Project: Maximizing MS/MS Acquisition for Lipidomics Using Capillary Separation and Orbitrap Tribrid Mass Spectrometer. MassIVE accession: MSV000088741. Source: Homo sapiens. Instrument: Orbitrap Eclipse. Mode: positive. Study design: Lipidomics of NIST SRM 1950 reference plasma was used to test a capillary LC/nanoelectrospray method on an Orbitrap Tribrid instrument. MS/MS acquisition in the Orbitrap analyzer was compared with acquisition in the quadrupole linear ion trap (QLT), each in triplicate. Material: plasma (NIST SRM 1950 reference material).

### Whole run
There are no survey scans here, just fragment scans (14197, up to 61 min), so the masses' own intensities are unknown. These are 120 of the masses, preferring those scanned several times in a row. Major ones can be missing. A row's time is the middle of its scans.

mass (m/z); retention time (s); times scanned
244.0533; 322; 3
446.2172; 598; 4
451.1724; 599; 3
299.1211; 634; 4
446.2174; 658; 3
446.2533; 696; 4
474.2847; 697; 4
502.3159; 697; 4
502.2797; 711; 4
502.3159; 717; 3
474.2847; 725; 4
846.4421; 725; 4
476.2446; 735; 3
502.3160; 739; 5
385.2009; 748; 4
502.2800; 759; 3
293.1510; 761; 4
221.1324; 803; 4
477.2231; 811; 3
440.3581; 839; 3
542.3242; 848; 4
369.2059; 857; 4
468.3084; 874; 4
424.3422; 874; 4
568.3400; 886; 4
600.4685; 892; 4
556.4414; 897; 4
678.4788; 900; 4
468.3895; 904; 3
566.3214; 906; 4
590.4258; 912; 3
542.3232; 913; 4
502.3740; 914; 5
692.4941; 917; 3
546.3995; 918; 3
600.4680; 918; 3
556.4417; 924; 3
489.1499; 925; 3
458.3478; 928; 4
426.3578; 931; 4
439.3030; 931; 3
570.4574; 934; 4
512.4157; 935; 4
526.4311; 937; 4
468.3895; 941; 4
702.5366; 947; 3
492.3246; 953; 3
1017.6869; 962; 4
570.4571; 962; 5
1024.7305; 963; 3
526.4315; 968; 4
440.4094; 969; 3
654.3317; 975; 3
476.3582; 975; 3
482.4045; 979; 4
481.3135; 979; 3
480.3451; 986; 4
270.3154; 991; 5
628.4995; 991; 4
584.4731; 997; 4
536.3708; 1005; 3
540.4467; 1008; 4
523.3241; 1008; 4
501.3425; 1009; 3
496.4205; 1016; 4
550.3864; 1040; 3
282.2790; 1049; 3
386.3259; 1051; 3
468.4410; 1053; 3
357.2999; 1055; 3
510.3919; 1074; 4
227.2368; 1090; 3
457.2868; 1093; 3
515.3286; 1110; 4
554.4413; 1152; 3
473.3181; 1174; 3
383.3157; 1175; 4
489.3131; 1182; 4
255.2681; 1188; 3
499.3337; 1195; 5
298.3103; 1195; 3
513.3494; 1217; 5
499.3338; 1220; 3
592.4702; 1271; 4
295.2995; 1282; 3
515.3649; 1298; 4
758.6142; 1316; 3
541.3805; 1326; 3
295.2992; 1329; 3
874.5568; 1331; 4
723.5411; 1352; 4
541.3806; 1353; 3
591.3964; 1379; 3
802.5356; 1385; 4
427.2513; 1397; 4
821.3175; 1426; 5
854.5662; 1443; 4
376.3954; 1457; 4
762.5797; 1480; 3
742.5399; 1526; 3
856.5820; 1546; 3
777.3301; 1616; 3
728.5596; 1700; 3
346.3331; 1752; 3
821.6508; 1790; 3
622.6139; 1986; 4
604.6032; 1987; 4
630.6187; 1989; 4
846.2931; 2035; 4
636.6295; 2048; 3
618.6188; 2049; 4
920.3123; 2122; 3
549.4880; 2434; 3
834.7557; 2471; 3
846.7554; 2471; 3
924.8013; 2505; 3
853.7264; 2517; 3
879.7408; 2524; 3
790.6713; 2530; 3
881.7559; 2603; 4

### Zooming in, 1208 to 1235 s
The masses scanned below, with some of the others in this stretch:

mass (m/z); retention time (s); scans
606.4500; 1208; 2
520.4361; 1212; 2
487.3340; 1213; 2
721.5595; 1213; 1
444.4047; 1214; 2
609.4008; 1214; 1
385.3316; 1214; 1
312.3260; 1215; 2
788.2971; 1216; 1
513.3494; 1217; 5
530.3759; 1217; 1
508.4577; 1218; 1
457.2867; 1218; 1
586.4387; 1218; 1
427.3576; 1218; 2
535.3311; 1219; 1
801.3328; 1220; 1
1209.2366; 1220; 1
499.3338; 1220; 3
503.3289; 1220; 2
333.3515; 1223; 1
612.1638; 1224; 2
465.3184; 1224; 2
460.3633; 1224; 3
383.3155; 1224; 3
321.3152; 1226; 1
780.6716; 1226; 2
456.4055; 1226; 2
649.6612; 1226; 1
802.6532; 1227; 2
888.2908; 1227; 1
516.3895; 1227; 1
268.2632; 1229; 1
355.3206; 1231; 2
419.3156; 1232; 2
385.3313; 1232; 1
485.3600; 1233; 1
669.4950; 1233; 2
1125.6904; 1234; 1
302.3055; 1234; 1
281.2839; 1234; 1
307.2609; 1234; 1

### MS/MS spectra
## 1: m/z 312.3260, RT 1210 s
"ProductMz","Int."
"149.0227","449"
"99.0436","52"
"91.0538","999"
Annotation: Best ion formula, uncertain: C20H42NO+.

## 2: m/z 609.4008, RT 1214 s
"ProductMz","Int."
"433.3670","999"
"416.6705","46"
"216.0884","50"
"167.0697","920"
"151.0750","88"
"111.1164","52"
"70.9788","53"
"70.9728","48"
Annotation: Neutral losses: C6H8O6 to 433.3670. Small ions: 151.0750 C9H11O2+, 111.1164 C8H15+. Formula candidates: C35H53N4O5+, score 0.11.

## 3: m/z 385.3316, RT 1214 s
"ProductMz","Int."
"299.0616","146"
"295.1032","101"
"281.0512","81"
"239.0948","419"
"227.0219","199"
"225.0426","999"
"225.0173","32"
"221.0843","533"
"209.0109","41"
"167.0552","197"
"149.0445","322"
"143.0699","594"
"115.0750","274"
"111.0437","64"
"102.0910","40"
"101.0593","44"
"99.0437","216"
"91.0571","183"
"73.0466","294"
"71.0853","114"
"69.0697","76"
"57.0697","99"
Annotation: Small ions: 143.0699 C7H11O3+, 115.0750 C6H11O2+, 111.0437 C6H7O2+, 99.0437 C5H7O2+, 71.0853 C5H11+, 69.0697 C5H9+, 57.0697 C4H9+.

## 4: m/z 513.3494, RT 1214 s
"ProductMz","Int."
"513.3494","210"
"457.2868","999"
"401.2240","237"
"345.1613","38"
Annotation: Best ion formula, uncertain: C32H50O3P+. Estimated probability 0.72.
Structure candidates for C32H49O3P [M+H]+, most likely first:
- 0.12 CC(C)COp1oc2c(C(C)(C)C)cc(C(C)(C)C)cc2c2cc(C(C)(C)C)cc(C(C)(C)C)c2o1
- 0.08 CCCCOp1oc2c(C(C)(C)C)cc(C(C)(C)C)cc2c2cc(C(C)(C)C)cc(C(C)(C)C)c2o1 (in silico)
- 0.04 CC(C)COp1oc2c(CC(C)C)cc(CC(C)C)cc2c2cc(CC(C)C)cc(CC(C)C)c2o1
- 0.76 none of these
Peak formulas, by exact mass:
- 401.2240 = C24H34O3P+
- 457.2868 = C28H42O3P+ (C4H8 lost)
- 513.3494 = precursor

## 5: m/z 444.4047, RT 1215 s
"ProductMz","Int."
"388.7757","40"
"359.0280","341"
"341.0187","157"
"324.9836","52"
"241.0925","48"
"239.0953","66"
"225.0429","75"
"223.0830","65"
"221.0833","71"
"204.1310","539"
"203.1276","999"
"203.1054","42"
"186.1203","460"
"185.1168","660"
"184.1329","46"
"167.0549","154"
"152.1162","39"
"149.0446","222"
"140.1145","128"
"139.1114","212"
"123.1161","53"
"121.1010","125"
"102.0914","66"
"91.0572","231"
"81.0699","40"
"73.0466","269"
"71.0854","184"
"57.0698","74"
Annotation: Ion C26H54NO4+, likely [M+NH4]+ of C26H50O4; structure open. Some main peaks are unassigned, so the spectrum may be mixed.

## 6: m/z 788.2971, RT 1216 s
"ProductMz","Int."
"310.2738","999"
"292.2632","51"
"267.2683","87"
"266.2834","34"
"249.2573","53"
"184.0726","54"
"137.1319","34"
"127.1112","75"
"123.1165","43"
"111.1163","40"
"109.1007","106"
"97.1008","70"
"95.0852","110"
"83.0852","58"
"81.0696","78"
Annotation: Small ions: 127.1112 C8H15O+, 109.1007 C8H13+, 97.1008 C7H13+, 95.0852 C7H11+, 83.0852 C6H11+, 81.0696 C6H9+.

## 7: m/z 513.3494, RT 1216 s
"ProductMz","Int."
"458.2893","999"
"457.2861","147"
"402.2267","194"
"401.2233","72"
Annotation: Best ion formula, uncertain: C32H50O3P+. This scan alone may not settle the call. Some main peaks are unassigned, so the spectrum may be mixed.

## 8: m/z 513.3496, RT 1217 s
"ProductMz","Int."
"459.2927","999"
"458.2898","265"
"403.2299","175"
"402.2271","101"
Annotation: Best ion formula, uncertain: C32H50O3P+. This scan alone may not settle the call. Some main peaks are unassigned, so the spectrum may be mixed.

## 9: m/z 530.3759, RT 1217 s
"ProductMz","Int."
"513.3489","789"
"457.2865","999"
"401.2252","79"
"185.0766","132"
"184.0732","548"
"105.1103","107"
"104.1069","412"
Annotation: Best ion formula, uncertain: C32H53NO3P+. This ion alone may not settle the call. Estimated probability 0.70.
Peak formulas, by exact mass:
- 457.2865 = C28H42O3P+ (C4H11N lost)
- 513.3489 = C32H50O3P+ (NH3 lost)

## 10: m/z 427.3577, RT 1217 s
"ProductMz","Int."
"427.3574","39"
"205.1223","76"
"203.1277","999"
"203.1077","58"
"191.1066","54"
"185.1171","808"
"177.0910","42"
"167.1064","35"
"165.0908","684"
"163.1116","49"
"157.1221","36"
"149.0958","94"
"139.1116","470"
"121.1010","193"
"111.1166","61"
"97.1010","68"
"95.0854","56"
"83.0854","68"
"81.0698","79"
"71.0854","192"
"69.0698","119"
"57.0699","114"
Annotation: Best ion formula, uncertain: C29H47O2+. The call may need more than this one scan. Some main peaks are unassigned, so the spectrum may be mixed.

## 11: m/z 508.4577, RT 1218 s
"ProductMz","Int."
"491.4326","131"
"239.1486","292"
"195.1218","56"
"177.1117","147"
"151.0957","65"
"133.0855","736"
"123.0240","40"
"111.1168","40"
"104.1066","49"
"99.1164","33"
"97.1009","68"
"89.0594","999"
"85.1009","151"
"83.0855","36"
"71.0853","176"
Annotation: [M+NH4]+ of C28H58O6; a weak lead is 2-[2-[2-[2-(2-octadecoxyethoxy)ethoxy]ethoxy]ethoxy]ethanol, CCCCCCCCCCCCCCCCCCOCCOCCOCCOCCOCCO or something close to it. Estimated probability 0.59.
Peak formulas, by exact mass:
- 71.0853 = C5H11+
- 85.1009 = C6H13+
- 97.1009 = C7H13+
- 111.1168 = C8H15+
- 151.0957 = C6H15O4+
- 195.1218 = C8H19O5+
- 239.1486 = C10H23O6+

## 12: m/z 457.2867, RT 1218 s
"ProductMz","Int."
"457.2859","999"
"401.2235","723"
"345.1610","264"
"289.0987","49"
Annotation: Ion C28H42O3P+, likely [M+H]+ of C28H41O3P; structure open. Estimated probability 0.71.
Structure candidates for C28H41O3P [M+H]+, most likely first:
- 0.27 CC(C)(C)c1cc(C(C)(C)C)c2op(O)oc3c(C(C)(C)C)cc(C(C)(C)C)cc3c2c1
- 0.73 none of these
Peak formulas, by exact mass:
- 289.0987 = C16H18O3P+
- 345.1610 = C20H26O3P+
- 401.2235 = C24H34O3P+ (C4H8 lost)
- 457.2859 = precursor

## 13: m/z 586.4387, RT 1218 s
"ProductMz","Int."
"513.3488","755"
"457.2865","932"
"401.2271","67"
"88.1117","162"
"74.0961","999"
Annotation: Small ions: 88.1117 C5H14N+, 74.0961 C4H12N+. Formula candidates: C36H61NO3P+, score 0.14.

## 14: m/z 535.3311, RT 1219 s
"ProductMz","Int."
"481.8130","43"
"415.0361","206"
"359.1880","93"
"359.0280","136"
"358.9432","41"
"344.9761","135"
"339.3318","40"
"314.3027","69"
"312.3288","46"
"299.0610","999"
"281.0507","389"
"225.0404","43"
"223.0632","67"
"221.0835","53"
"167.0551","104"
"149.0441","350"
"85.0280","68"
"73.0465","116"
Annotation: Small ions: 149.0441 C5H9O5+, 85.0280 C4H5O2+.

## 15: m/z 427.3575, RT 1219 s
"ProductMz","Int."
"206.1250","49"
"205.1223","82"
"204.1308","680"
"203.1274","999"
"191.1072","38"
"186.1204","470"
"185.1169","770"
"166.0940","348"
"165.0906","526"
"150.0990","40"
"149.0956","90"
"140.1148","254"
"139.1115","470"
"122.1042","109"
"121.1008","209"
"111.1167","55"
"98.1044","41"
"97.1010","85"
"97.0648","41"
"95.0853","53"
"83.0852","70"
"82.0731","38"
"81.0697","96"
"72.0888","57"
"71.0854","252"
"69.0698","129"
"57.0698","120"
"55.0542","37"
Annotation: Best ion formula, uncertain: C29H47O2+. The call may need more than this one scan. Some main peaks are unassigned, so the spectrum may be mixed.

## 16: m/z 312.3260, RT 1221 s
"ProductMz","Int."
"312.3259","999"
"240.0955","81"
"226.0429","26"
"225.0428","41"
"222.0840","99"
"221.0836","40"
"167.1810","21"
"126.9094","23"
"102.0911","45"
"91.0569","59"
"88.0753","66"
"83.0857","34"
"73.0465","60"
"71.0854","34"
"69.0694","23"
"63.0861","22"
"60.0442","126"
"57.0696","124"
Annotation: Ion C20H42NO+, likely [M+H]+ of C20H41NO; structure open.

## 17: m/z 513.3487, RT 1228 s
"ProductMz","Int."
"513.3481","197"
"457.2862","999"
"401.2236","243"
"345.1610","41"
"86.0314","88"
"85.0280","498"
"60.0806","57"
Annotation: Best ion formula, uncertain: C32H50O3P+. Estimated probability 0.72.
Structure candidates for C32H49O3P [M+H]+, most likely first:
- 0.12 CC(C)COp1oc2c(C(C)(C)C)cc(C(C)(C)C)cc2c2cc(C(C)(C)C)cc(C(C)(C)C)c2o1
- 0.08 CCCCOp1oc2c(C(C)(C)C)cc(C(C)(C)C)cc2c2cc(C(C)(C)C)cc(C(C)(C)C)c2o1 (in silico)
- 0.04 CC(C)COp1oc2c(CC(C)C)cc(CC(C)C)cc2c2cc(CC(C)C)cc(CC(C)C)c2o1
- 0.76 none of these
Peak formulas, by exact mass:
- 345.1610 = C20H26O3P+
- 401.2236 = C24H34O3P+
- 457.2862 = C28H42O3P+ (C4H8 lost)
- 513.3481 = precursor

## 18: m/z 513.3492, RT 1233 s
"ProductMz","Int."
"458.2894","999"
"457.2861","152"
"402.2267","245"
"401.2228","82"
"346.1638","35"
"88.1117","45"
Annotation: Best ion formula, uncertain: C32H50O3P+. This scan alone may not settle the call. Some main peaks are unassigned, so the spectrum may be mixed.

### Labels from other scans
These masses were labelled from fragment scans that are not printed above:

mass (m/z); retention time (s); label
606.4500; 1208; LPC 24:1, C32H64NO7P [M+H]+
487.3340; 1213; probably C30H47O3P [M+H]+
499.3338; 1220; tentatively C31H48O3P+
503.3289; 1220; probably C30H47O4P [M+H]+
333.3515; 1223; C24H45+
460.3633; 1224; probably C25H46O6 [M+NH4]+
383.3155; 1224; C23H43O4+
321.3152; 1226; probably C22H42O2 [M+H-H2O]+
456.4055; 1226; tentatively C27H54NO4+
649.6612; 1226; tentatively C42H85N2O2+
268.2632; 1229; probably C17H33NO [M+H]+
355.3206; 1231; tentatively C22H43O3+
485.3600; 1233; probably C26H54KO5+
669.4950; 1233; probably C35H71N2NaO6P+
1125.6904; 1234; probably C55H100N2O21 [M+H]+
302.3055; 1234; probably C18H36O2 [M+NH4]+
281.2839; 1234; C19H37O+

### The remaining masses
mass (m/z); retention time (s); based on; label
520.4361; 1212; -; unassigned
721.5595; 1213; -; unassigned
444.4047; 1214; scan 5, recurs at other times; probably C26H50O4 [M+NH4]+ (the spectrum may be mixed) (perhaps background, or a peak's tail)
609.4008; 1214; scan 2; unassigned
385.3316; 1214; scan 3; unassigned
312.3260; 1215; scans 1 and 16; probably C20H41NO [M+H]+
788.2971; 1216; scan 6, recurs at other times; unassigned (perhaps background, or a peak's tail)
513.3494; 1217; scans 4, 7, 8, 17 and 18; tentatively C32H50O3P+
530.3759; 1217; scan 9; tentatively C32H53NO3P+
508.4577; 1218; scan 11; tentatively 2-[2-[2-[2-(2-octadecoxyethoxy)ethoxy]ethoxy]ethoxy]ethanol or an isomer, C28H58O6 [M+NH4]+, usually a lab contaminant
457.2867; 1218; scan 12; probably C28H41O3P [M+H]+
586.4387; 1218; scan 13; unassigned
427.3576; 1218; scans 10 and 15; tentatively C29H47O2+ (the spectrum may be mixed)
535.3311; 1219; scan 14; unassigned
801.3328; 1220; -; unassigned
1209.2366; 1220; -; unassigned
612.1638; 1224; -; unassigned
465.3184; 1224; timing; probably [M+Na]+ of the molecule that gives 460.3633 (C25H46O6)
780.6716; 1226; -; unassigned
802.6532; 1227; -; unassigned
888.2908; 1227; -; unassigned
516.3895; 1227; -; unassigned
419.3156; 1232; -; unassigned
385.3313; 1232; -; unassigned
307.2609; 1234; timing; probably [M+Na]+ of the molecule that gives 302.3055 (C18H36O2)

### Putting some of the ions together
- At 1224 s, 2 masses probably come from one molecule, C25H46O6: 460.3633 [M+NH4]+ and 465.3184 [M+Na]+.
- At 1234 s, 2 masses probably come from one molecule, C18H36O2: 302.3055 [M+NH4]+ and 307.2609 [M+Na]+.